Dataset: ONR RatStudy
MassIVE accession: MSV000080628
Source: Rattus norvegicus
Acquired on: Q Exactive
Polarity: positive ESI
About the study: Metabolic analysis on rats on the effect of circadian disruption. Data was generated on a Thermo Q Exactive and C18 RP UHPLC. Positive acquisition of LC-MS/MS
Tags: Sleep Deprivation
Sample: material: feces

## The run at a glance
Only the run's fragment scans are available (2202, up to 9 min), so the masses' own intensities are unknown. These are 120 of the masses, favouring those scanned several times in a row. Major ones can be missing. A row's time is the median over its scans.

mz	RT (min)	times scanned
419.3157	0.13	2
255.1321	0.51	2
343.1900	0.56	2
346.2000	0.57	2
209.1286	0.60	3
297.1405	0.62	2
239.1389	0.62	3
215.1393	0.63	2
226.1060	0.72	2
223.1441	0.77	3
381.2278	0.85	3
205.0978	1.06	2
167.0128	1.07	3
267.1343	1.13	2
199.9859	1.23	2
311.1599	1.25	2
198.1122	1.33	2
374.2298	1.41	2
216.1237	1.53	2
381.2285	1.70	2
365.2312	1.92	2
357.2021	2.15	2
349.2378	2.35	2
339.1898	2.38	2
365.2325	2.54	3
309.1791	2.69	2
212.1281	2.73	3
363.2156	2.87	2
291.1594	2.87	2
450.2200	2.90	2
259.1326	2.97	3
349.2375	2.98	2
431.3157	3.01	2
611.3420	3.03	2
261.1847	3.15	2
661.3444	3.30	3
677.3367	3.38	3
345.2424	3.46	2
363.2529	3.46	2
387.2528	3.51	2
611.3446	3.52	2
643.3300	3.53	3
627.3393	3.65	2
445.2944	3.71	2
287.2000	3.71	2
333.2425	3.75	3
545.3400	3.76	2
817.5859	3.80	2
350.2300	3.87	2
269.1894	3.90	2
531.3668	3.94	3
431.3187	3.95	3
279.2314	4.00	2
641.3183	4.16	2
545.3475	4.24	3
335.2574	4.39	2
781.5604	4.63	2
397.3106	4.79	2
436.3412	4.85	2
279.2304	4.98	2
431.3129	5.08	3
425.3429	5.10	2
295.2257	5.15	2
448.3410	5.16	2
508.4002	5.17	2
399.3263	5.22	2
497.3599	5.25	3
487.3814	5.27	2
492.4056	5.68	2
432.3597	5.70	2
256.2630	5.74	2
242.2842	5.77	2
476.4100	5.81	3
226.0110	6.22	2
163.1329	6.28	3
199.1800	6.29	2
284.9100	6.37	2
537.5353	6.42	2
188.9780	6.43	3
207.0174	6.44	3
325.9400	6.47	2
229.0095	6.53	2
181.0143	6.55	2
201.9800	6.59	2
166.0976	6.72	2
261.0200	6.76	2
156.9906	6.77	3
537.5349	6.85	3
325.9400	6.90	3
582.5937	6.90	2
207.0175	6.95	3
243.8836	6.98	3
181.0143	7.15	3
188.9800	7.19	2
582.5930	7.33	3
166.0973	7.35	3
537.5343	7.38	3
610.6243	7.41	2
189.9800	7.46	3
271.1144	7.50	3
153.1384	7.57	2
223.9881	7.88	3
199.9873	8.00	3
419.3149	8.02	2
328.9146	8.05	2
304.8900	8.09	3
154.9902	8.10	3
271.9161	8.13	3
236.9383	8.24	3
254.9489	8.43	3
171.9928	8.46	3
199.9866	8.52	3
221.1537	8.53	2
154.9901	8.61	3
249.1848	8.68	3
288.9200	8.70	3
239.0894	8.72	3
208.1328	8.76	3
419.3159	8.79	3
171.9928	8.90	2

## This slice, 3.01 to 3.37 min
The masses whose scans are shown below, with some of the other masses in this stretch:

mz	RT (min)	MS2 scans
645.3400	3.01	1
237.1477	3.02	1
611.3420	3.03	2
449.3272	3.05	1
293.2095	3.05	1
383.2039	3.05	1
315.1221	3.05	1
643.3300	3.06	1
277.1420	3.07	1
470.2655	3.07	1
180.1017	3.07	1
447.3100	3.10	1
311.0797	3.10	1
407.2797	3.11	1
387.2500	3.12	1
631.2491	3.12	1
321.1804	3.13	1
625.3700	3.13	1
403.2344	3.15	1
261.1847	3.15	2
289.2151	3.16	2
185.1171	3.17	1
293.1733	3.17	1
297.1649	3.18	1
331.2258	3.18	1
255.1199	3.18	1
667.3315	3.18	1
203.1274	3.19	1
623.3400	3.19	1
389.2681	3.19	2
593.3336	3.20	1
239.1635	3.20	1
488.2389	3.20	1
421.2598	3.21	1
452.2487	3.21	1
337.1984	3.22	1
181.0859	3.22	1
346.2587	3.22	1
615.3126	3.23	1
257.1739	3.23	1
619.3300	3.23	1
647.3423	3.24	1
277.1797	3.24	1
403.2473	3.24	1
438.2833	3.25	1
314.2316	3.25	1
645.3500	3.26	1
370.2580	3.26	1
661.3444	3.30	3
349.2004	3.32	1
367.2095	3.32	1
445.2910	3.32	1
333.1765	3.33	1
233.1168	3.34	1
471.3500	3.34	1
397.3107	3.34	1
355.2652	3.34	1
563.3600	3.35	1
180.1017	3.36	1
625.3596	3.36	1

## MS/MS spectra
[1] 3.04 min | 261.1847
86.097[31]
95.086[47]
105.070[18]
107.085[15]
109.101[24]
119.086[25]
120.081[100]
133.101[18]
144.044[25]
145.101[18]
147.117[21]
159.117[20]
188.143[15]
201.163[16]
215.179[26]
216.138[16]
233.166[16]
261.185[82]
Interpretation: Mass differences fit CH2O2 to 215.179, C2H4O2 to 201.163. Low-mass fragments fit 159.117 C12H15+, 147.117 C11H15+, 145.101 C11H13+, 133.101 C10H13+, 119.086 C9H11+, 109.101 C8H13+, 107.085 C8H11+, 105.070 C8H9+, 95.086 C7H11+, 86.097 C5H12N+.

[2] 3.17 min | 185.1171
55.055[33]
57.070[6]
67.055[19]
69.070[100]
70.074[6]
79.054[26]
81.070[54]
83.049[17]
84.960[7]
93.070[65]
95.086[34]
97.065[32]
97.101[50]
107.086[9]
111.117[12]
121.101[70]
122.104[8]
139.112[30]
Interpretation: Ion C10H17O3+, likely [M+H]+ of C10H16O3; structure open.
Assigned peaks: m/z 139.112 C9H15O+ (CH2O2 lost) | m/z 121.101 C9H13+ (CH2O2 + H2O lost) | m/z 111.117 C8H15+ (C2H2O3 lost) | m/z 107.086 C8H11+ (C2H6O3 lost) | m/z 97.101 C7H13+ (C3H4O3 lost) | m/z 97.065 C6H9O+ (C4H8O2 lost) | m/z 95.086 C7H11+ (C3H6O3 lost) | m/z 93.070 C7H9+ (C3H8O3 lost) | m/z 83.049 C5H7O+ | m/z 81.070 C6H9+ | m/z 79.054 C6H7+ | m/z 69.070 C5H9+ | m/z 67.055 C5H7+ | m/z 57.070 C4H9+ | m/z 55.055 C4H7+
Chance of each structure: Sebacic acid, O=C(O)CCCCCCCCC(=O)O as [M+H-H2O]+ (0.18) | oxacycloundecane-2,11-dione, O=C1CCCCCCCCC(=O)O1 as [M+H]+ (0.03) | other (0.79)

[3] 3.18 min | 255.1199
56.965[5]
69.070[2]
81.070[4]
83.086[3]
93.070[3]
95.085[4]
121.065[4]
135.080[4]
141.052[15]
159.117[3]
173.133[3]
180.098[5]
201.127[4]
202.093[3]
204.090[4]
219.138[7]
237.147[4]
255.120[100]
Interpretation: Ion C11H20NaO5+, likely [M+Na]+ of C11H20O5; structure open.
Assigned peaks: m/z 255.120 precursor | m/z 141.052 C5H10NaO3+ | m/z 135.080 C9H11O+ | m/z 121.065 C8H9O+ | m/z 95.085 C7H11+ | m/z 93.070 C7H9+ | m/z 83.086 C6H11+ | m/z 81.070 C6H9+ | m/z 69.070 C5H9+

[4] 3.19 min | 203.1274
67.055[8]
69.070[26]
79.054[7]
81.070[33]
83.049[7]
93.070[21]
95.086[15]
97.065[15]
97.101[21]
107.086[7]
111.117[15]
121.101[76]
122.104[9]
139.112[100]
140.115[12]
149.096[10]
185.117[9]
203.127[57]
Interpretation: Sebacic acid, C10H18O4, [M+H]+, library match (level 2). SMILES O=C(O)CCCCCCCCC(=O)O. (Lipids and lipid-like molecules / Fatty Acyls).
Assigned peaks: m/z 203.127 precursor | m/z 149.096 C10H13O+ (3 H2O lost) | m/z 139.112 C9H15O+ (CH2O2 + H2O lost) | m/z 121.101 C9H13+ | m/z 111.117 C8H15+ (C2H4O4 lost) | m/z 107.086 C8H11+ | m/z 97.101 C7H13+ | m/z 97.065 C6H9O+ | m/z 95.086 C7H11+ | m/z 93.070 C7H9+ | m/z 83.049 C5H7O+ | m/z 81.070 C6H9+ | m/z 79.054 C6H7+ | m/z 69.070 C5H9+ | m/z 67.055 C5H7+

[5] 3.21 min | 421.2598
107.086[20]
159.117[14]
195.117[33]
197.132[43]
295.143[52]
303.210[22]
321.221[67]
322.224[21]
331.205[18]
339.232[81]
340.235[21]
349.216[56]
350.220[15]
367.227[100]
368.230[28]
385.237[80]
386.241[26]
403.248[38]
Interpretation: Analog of 3a-7,12-diketo-cholanic-acid (CC(CCC(=O)O)C1CCC2C3C(=O)CC4CC(O)CCC4(C)C3CC(=O)C12C); mass difference +15.9949, +O. Formula C24H36O6, [M+H]+. The scaffold is a hypothesis.
Assigned peaks: m/z 321.221 C23H29O+ | m/z 197.132 C15H17+ | m/z 195.117 C15H15+ | m/z 159.117 C12H15+ | m/z 107.086 C8H11+

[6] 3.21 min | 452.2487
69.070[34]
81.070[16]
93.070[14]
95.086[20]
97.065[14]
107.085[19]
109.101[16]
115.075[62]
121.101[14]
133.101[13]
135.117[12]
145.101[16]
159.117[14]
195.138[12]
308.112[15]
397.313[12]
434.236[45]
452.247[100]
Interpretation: Low-mass fragments fit 159.117 C12H15+, 145.101 C11H13+, 135.117 C10H15+, 133.101 C10H13+, 121.101 C9H13+, 109.101 C8H13+, 107.085 C8H11+, 97.065 C6H9O+, 95.086 C7H11+, 93.070 C7H9+, 81.070 C6H9+, 69.070 C5H9+.

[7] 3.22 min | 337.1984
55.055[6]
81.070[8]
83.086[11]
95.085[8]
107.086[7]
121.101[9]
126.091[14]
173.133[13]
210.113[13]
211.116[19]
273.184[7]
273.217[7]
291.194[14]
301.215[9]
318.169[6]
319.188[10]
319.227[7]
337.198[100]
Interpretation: Ion formula probably C17H30NaO5+. This scan alone may not settle the call.
Assigned peaks: m/z 337.198 precursor | m/z 319.188 C17H28NaO4+ (H2O lost) | m/z 291.194 C16H28NaO3+ (CH2O2 lost) | m/z 173.133 C13H17+ | m/z 121.101 C9H13+ | m/z 107.086 C8H11+ | m/z 95.085 C7H11+ | m/z 83.086 C6H11+ | m/z 81.070 C6H9+ | m/z 55.055 C4H7+

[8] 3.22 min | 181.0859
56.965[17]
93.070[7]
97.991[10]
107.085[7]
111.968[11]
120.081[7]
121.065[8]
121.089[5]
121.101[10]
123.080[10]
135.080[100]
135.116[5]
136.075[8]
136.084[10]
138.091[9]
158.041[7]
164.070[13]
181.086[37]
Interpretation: Ion C10H13O3+, likely [M+H]+ of C10H12O3; structure open.
Assigned peaks: m/z 181.086 precursor | m/z 135.080 C9H11O+ (CH2O2 lost) | m/z 123.080 C8H11O+ (C2H2O2 lost) | m/z 121.065 C8H9O+ (C2H4O2 lost) | m/z 107.085 C8H11+ (C2H2O3 lost) | m/z 93.070 C7H9+ (C3H4O3 lost)

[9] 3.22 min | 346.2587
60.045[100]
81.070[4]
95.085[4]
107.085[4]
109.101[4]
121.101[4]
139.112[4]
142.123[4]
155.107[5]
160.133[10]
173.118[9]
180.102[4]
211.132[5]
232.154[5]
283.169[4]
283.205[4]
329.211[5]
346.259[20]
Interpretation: Composition C18H36NO5+; not identified further. This scan alone may not settle the call.
Assigned peaks: m/z 346.259 precursor | m/z 232.154 C11H22NO4+ | m/z 173.118 C9H17O3+ | m/z 160.133 C8H18NO2+ | m/z 155.107 C9H15O2+ | m/z 60.045 C2H6NO+

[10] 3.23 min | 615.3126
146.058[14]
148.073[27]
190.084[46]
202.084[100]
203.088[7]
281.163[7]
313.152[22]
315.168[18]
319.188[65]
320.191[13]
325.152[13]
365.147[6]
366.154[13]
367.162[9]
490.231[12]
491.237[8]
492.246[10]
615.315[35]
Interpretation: Ion C33H44N4NaO6+, likely [M+Na]+ of C33H44N4O6; structure open.
Assigned peaks: m/z 615.315 precursor | m/z 492.246 C26H35N3NaO5+ | m/z 281.163 C16H22N2NaO+ | m/z 202.084 C10H13NNaO2+ | m/z 190.084 C9H13NNaO2+ | m/z 148.073 C7H11NNaO+ | m/z 146.058 C7H9NNaO+
Chance of each structure for C33H44N4O6 [M+Na]+: Urobilinogen, CCC1=C(C)C(Cc2[nH]c(Cc3[nH]c(CC4NC(=O)C(C)=C4CC)c(C)c3CCC(=O)O)c(CCC(=O)O)c2C)NC1=O (0.50) | CCC1=C(C)C(Cc2[nH]c(Cc3[nH]c(CC4NC(=O)C(CC)=C4C)c(C)c3CCC(=O)O)c(CCC(=O)O)c2C)NC1=O (0.06) | other (0.44)

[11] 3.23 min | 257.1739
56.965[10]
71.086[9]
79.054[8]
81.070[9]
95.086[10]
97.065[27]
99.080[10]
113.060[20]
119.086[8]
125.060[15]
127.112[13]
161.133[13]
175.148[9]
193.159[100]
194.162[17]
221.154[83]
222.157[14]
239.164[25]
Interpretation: Composition C14H25O4+; not identified further.
Assigned peaks: m/z 239.164 C14H23O3+ (H2O lost) | m/z 221.154 C14H21O2+ (2 H2O lost) | m/z 193.159 C13H21O+ (CH2O2 + H2O lost) | m/z 175.148 C13H19+ | m/z 161.133 C12H17+ | m/z 127.112 C8H15O+ | m/z 125.060 C7H9O2+ | m/z 119.086 C9H11+ | m/z 113.060 C6H9O2+ | m/z 99.080 C6H11O+ | m/z 97.065 C6H9O+ | m/z 95.086 C7H11+ | m/z 81.070 C6H9+ | m/z 79.054 C6H7+ | m/z 71.086 C5H11+

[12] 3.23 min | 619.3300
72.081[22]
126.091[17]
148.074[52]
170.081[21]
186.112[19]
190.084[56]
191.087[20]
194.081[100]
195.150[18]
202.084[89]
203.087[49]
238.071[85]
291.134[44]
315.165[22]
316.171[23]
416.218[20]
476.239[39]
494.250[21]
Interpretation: Low-mass fragments fit 72.081 C4H10N+.

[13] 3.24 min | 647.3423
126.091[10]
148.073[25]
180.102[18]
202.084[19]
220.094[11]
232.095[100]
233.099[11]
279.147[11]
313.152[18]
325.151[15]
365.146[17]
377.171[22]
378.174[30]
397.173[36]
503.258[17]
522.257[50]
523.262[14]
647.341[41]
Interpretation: Ion C34H48N4NaO7+, likely [M+Na]+ of C34H48N4O7; structure open.
Assigned peaks: m/z 647.341 precursor | m/z 279.147 C16H20N2NaO+ | m/z 232.095 C11H15NNaO3+ | m/z 220.094 C10H15NNaO3+ | m/z 202.084 C10H13NNaO2+ | m/z 180.102 C10H14NO2+ | m/z 148.073 C7H11NNaO+ | m/z 126.091 C7H12NO+

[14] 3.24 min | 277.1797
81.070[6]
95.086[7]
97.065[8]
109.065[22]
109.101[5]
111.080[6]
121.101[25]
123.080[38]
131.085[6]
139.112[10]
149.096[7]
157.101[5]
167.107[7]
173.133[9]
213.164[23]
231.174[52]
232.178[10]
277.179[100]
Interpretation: [M+H]+ of C17H24O3; best candidate, uncertain: 13-Keto-8(14)-Podocarpen-18-oic acid, CC1(C(=O)O)CCCC2(C)C3CCC(=O)C=C3CCC12.
Assigned peaks: m/z 277.179 precursor | m/z 231.174 C16H23O+ (CH2O2 lost) | m/z 213.164 C16H21+ (CH2O2 + H2O lost) | m/z 173.133 C13H17+ | m/z 167.107 C10H15O2+ | m/z 157.101 C12H13+ | m/z 149.096 C10H13O+ | m/z 139.112 C9H15O+ | m/z 131.085 C10H11+ | m/z 123.080 C8H11O+ | m/z 121.101 C9H13+ | m/z 111.080 C7H11O+ | m/z 109.101 C8H13+ | m/z 109.065 C7H9O+ | m/z 97.065 C6H9O+ | m/z 95.086 C7H11+ | m/z 81.070 C6H9+
Chance of each structure for C17H24O3 [M+H]+: 13-Keto-8(14)-Podocarpen-18-oic acid, CC1(C(=O)O)CCCC2(C)C3CCC(=O)C=C3CCC12 (0.61) | CC1(C(=O)O)CCC2C(CCC3=CC(=O)CCC32C)C1 (0.04) | CC(C)=C1CC(C)(C(=O)O)C23CCCC12CC(=O)CC3 (0.03) | other (0.32)

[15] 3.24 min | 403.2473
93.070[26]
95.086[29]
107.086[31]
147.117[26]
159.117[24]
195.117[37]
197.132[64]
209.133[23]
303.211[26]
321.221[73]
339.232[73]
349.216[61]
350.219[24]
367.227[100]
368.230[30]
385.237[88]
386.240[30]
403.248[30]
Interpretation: Level 3: C24H34O5 | [M+H]+ | Dehydrocholic acid or isomer | CC(CCC(=O)O)C1CCC2C3C(=O)CC4CC(=O)CCC4(C)C3CC(=O)C12C. Belongs to Steroids and steroid derivatives.
Assigned peaks: m/z 403.248 precursor | m/z 385.237 C24H33O4+ (H2O lost) | m/z 367.227 C24H31O3+ (2 H2O lost) | m/z 349.216 C24H29O2+ (3 H2O lost) | m/z 339.232 C23H31O2+ (CH2O2 + H2O lost) | m/z 321.221 C23H29O+ | m/z 303.211 C23H27+ | m/z 209.133 C16H17+ | m/z 197.132 C15H17+ | m/z 195.117 C15H15+ | m/z 159.117 C12H15+ | m/z 147.117 C11H15+ | m/z 107.086 C8H11+ | m/z 95.086 C7H11+ | m/z 93.070 C7H9+

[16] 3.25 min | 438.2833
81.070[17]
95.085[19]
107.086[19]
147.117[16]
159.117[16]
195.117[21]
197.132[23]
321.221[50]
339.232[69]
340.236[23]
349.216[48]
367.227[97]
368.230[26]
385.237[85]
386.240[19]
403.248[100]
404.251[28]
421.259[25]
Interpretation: Composition C24H40NO6+; not identified further. Likely class: Steroids and steroid derivatives.
Assigned peaks: m/z 421.259 C24H37O6+ (NH3 lost) | m/z 403.248 C24H35O5+ (H2O + NH3 lost) | m/z 385.237 C24H33O4+ (2 H2O + NH3 lost) | m/z 367.227 C24H31O3+ | m/z 349.216 C24H29O2+ | m/z 339.232 C23H31O2+ | m/z 321.221 C23H29O+ | m/z 197.132 C15H17+ | m/z 195.117 C15H15+ | m/z 159.117 C12H15+ | m/z 147.117 C11H15+ | m/z 107.086 C8H11+ | m/z 95.085 C7H11+ | m/z 81.070 C6H9+

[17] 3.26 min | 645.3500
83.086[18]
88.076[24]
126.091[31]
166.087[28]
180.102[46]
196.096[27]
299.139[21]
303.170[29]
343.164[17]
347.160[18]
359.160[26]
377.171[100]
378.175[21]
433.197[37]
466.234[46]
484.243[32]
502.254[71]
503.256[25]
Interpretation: Ion C33H49N4O9+, likely [M+H]+ of C33H48N4O9; structure open.
Assigned peaks: m/z 502.254 C26H36N3O7+ | m/z 484.243 C26H34N3O6+ | m/z 466.234 C26H32N3O5+ | m/z 433.197 C22H29N2O7+ | m/z 377.171 C19H25N2O6+ | m/z 359.160 C19H23N2O5+ | m/z 347.160 C18H23N2O5+ | m/z 343.164 C19H23N2O4+ | m/z 303.170 C17H23N2O3+ | m/z 299.139 C17H19N2O3+ | m/z 196.096 C10H14NO3+ | m/z 180.102 C10H14NO2+ | m/z 166.087 C9H12NO2+ | m/z 126.091 C7H12NO+ | m/z 88.076 C4H10NO+ | m/z 83.086 C6H11+

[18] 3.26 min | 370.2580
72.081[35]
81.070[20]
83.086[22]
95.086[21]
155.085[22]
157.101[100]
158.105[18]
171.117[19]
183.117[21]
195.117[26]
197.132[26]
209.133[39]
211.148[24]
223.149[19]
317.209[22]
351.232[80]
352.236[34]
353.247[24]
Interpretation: Composition C20H36NO5+; not identified further. This scan alone may not settle the call.
Assigned peaks: m/z 223.149 C17H19+ | m/z 197.132 C15H17+ | m/z 195.117 C15H15+ | m/z 183.117 C14H15+ | m/z 171.117 C13H15+ | m/z 157.101 C12H13+ | m/z 155.085 C12H11+ | m/z 95.086 C7H11+ | m/z 83.086 C6H11+ | m/z 81.070 C6H9+

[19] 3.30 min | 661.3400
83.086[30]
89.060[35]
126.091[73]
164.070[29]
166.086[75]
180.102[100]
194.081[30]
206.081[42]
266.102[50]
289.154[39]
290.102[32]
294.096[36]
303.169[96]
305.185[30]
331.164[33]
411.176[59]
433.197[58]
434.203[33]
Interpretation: Ion formula probably C33H49N4O10+.
Assigned peaks: m/z 434.203 C19H32NO10+ | m/z 433.197 C22H29N2O7+ | m/z 411.176 C19H27N2O8+ | m/z 331.164 C18H23N2O4+ | m/z 305.185 C17H25N2O3+ | m/z 303.169 C17H23N2O3+ | m/z 294.096 C14H16NO6+ | m/z 290.102 C15H16NO5+ | m/z 289.154 C16H21N2O3+ | m/z 266.102 C13H16NO5+ | m/z 206.081 C11H12NO3+ | m/z 194.081 C10H12NO3+ | m/z 180.102 C10H14NO2+ | m/z 166.086 C9H12NO2+ | m/z 164.070 C9H10NO2+ | m/z 126.091 C7H12NO+ | m/z 89.060 C4H9O2+ | m/z 83.086 C6H11+

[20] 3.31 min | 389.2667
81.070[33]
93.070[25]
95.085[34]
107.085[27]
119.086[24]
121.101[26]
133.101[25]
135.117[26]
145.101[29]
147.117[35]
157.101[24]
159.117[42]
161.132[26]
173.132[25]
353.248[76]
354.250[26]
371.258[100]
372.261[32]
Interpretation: Ion C24H37O4+, likely [M+H-2H2O]+ of C24H40O6; structure open. Likely class: Steroids and steroid derivatives.
Assigned peaks: m/z 371.258 C24H35O3+ (H2O lost) | m/z 353.248 C24H33O2+ (2 H2O lost) | m/z 173.132 C13H17+ | m/z 161.132 C12H17+ | m/z 159.117 C12H15+ | m/z 157.101 C12H13+ | m/z 147.117 C11H15+ | m/z 145.101 C11H13+ | m/z 135.117 C10H15+ | m/z 133.101 C10H13+ | m/z 121.101 C9H13+ | m/z 119.086 C9H11+ | m/z 107.085 C8H11+ | m/z 95.085 C7H11+ | m/z 93.070 C7H9+ | m/z 81.070 C6H9+
Chance of each structure: 3beta,7alpha,12alpha-Trihydroxychol-5-en-24-oic Acid, CC(CCC(=O)O)C1CCC2C3C(O)C=C4CC(O)CCC4(C)C3CC(O)C12C as [M+H-H2O]+ (0.11) | CC(CCC(=O)O)C1CCC2C3C(O)C(O)C4CC(O)CCC4(C)C3CC(O)C12C as [M+H-2H2O]+ (0.05) | CC(CCC(=O)O)C1CCC2C3C(=O)C(O)C4CC(O)CCC4(C)C3CCC12C as [M+H-H2O]+ (0.04) | other (0.80)

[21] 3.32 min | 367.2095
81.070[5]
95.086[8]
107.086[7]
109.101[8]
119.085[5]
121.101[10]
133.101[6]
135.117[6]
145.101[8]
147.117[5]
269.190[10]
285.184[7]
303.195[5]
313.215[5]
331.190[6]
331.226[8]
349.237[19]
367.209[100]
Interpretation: Mass differences fit CH2O2 + H2O to 303.195. Low-mass fragments fit 147.117 C11H15+, 145.101 C11H13+, 135.117 C10H15+, 133.101 C10H13+, 121.101 C9H13+, 119.085 C9H11+, 109.101 C8H13+, 107.086 C8H11+, 95.086 C7H11+, 81.070 C6H9+.

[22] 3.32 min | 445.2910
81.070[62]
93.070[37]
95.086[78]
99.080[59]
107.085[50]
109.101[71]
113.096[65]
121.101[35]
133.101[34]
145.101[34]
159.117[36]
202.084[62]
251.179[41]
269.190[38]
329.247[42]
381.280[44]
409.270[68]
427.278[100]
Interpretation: Ion formula probably C27H41O5+.
Assigned peaks: m/z 381.280 C26H37O2+ (CH2O2 + H2O lost) | m/z 329.247 C22H33O2+ | m/z 269.190 C19H25O+ | m/z 251.179 C19H23+ | m/z 159.117 C12H15+ | m/z 145.101 C11H13+ | m/z 133.101 C10H13+ | m/z 121.101 C9H13+ | m/z 113.096 C7H13O+ | m/z 109.101 C8H13+ | m/z 107.085 C8H11+ | m/z 99.080 C6H11O+ | m/z 95.086 C7H11+ | m/z 93.070 C7H9+ | m/z 81.070 C6H9+

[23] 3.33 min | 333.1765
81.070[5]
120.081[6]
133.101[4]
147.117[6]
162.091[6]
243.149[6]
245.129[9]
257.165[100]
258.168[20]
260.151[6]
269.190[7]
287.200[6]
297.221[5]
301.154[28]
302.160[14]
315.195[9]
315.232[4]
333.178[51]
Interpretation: Low-mass fragments fit 147.117 C11H15+, 120.081 C8H10N+.

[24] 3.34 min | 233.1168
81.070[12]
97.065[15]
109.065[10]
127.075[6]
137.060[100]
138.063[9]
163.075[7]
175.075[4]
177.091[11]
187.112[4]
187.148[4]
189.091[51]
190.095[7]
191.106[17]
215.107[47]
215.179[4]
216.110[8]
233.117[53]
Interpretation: Composition C14H17O3+; not identified further.
Assigned peaks: m/z 233.117 precursor | m/z 215.107 C14H15O2+ (H2O lost) | m/z 191.106 C12H15O2+ (C2H2O lost) | m/z 189.091 C12H13O2+ (C2H4O lost) | m/z 187.112 C13H15O+ (CH2O2 lost) | m/z 177.091 C11H13O2+ (C3H4O lost) | m/z 163.075 C10H11O2+ (C4H6O lost) | m/z 137.060 C8H9O2+ (C6H8O lost) | m/z 127.075 C7H11O2+ | m/z 109.065 C7H9O+ | m/z 97.065 C6H9O+ | m/z 81.070 C6H9+

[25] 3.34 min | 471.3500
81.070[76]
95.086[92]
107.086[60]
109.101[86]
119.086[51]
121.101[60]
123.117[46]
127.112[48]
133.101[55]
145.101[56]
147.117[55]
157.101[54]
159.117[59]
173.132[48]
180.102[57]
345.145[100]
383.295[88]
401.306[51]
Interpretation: Low-mass fragments fit 173.132 C13H17+, 159.117 C12H15+, 157.101 C12H13+, 147.117 C11H15+, 145.101 C11H13+, 133.101 C10H13+, 123.117 C9H15+, 121.101 C9H13+, 119.086 C9H11+, 109.101 C8H13+, 107.086 C8H11+, 95.086 C7H11+, 81.070 C6H9+.

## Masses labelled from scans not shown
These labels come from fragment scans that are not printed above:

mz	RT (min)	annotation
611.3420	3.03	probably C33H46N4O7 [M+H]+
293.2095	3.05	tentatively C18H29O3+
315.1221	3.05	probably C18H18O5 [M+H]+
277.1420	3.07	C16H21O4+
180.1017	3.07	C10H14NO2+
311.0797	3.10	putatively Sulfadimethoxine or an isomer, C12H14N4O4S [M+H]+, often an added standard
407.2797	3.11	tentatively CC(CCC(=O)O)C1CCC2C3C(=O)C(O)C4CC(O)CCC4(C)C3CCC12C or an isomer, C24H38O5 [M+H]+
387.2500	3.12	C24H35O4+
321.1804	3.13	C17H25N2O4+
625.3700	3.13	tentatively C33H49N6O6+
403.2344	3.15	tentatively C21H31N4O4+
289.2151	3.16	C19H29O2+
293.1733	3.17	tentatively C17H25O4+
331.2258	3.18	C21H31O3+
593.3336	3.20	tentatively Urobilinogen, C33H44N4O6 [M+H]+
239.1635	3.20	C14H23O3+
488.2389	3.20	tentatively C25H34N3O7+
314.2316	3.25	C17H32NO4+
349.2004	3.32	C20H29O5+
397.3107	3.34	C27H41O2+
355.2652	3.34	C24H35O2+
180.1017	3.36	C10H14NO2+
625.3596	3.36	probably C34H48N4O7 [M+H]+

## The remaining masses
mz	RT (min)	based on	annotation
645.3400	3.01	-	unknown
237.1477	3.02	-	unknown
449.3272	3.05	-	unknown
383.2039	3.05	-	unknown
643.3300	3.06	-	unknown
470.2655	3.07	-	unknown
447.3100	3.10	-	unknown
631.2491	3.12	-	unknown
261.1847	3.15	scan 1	unknown
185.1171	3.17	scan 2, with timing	probably [M+H-H2O]+ of the molecule that gives 203.1274 (putatively Sebacic acid)
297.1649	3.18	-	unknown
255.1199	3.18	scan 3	probably C11H20O5 [M+Na]+
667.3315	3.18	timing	probably [M+Na]+ of the molecule that gives 645.3500 (C33H48N4O9)
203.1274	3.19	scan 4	putatively Sebacic acid, C10H18O4 [M+H]+
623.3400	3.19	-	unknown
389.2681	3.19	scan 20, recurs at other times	probably C24H40O6 [M+H-2H2O]+ (perhaps background, or a peak's tail)
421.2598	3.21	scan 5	probably C24H36O6 [M+H]+
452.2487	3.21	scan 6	unknown
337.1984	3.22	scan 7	tentatively C17H30NaO5+
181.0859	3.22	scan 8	probably C10H12O3 [M+H]+
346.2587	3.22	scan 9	probably C18H36NO5+
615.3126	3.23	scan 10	probably C33H44N4O6 [M+Na]+
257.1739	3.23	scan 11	C14H25O4+
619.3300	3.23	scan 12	unknown
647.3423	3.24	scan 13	probably C34H48N4O7 [M+Na]+
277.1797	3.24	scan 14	tentatively 13-Keto-8(14)-Podocarpen-18-oic acid, C17H24O3 [M+H]+
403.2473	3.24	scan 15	tentatively Dehydrocholic acid or an isomer, C24H34O5 [M+H]+
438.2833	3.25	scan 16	C24H40NO6+
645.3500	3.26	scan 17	probably C33H48N4O9 [M+H]+
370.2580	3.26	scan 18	probably C20H36NO5+
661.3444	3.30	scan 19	tentatively C33H49N4O10+
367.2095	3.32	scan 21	unknown
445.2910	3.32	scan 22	tentatively C27H41O5+
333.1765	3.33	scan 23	unknown
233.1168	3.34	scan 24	C14H17O3+
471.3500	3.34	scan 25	unknown
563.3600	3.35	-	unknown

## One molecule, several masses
- At 3.19 min, 2 masses probably come from one molecule, putatively Sebacic acid (C10H18O4): 203.1274 [M+H]+ and 185.1171 [M+H-H2O]+.
- At 3.26 min, 2 masses probably come from one molecule, C33H48N4O9: 645.3500 [M+H]+ and 667.3315 [M+Na]+.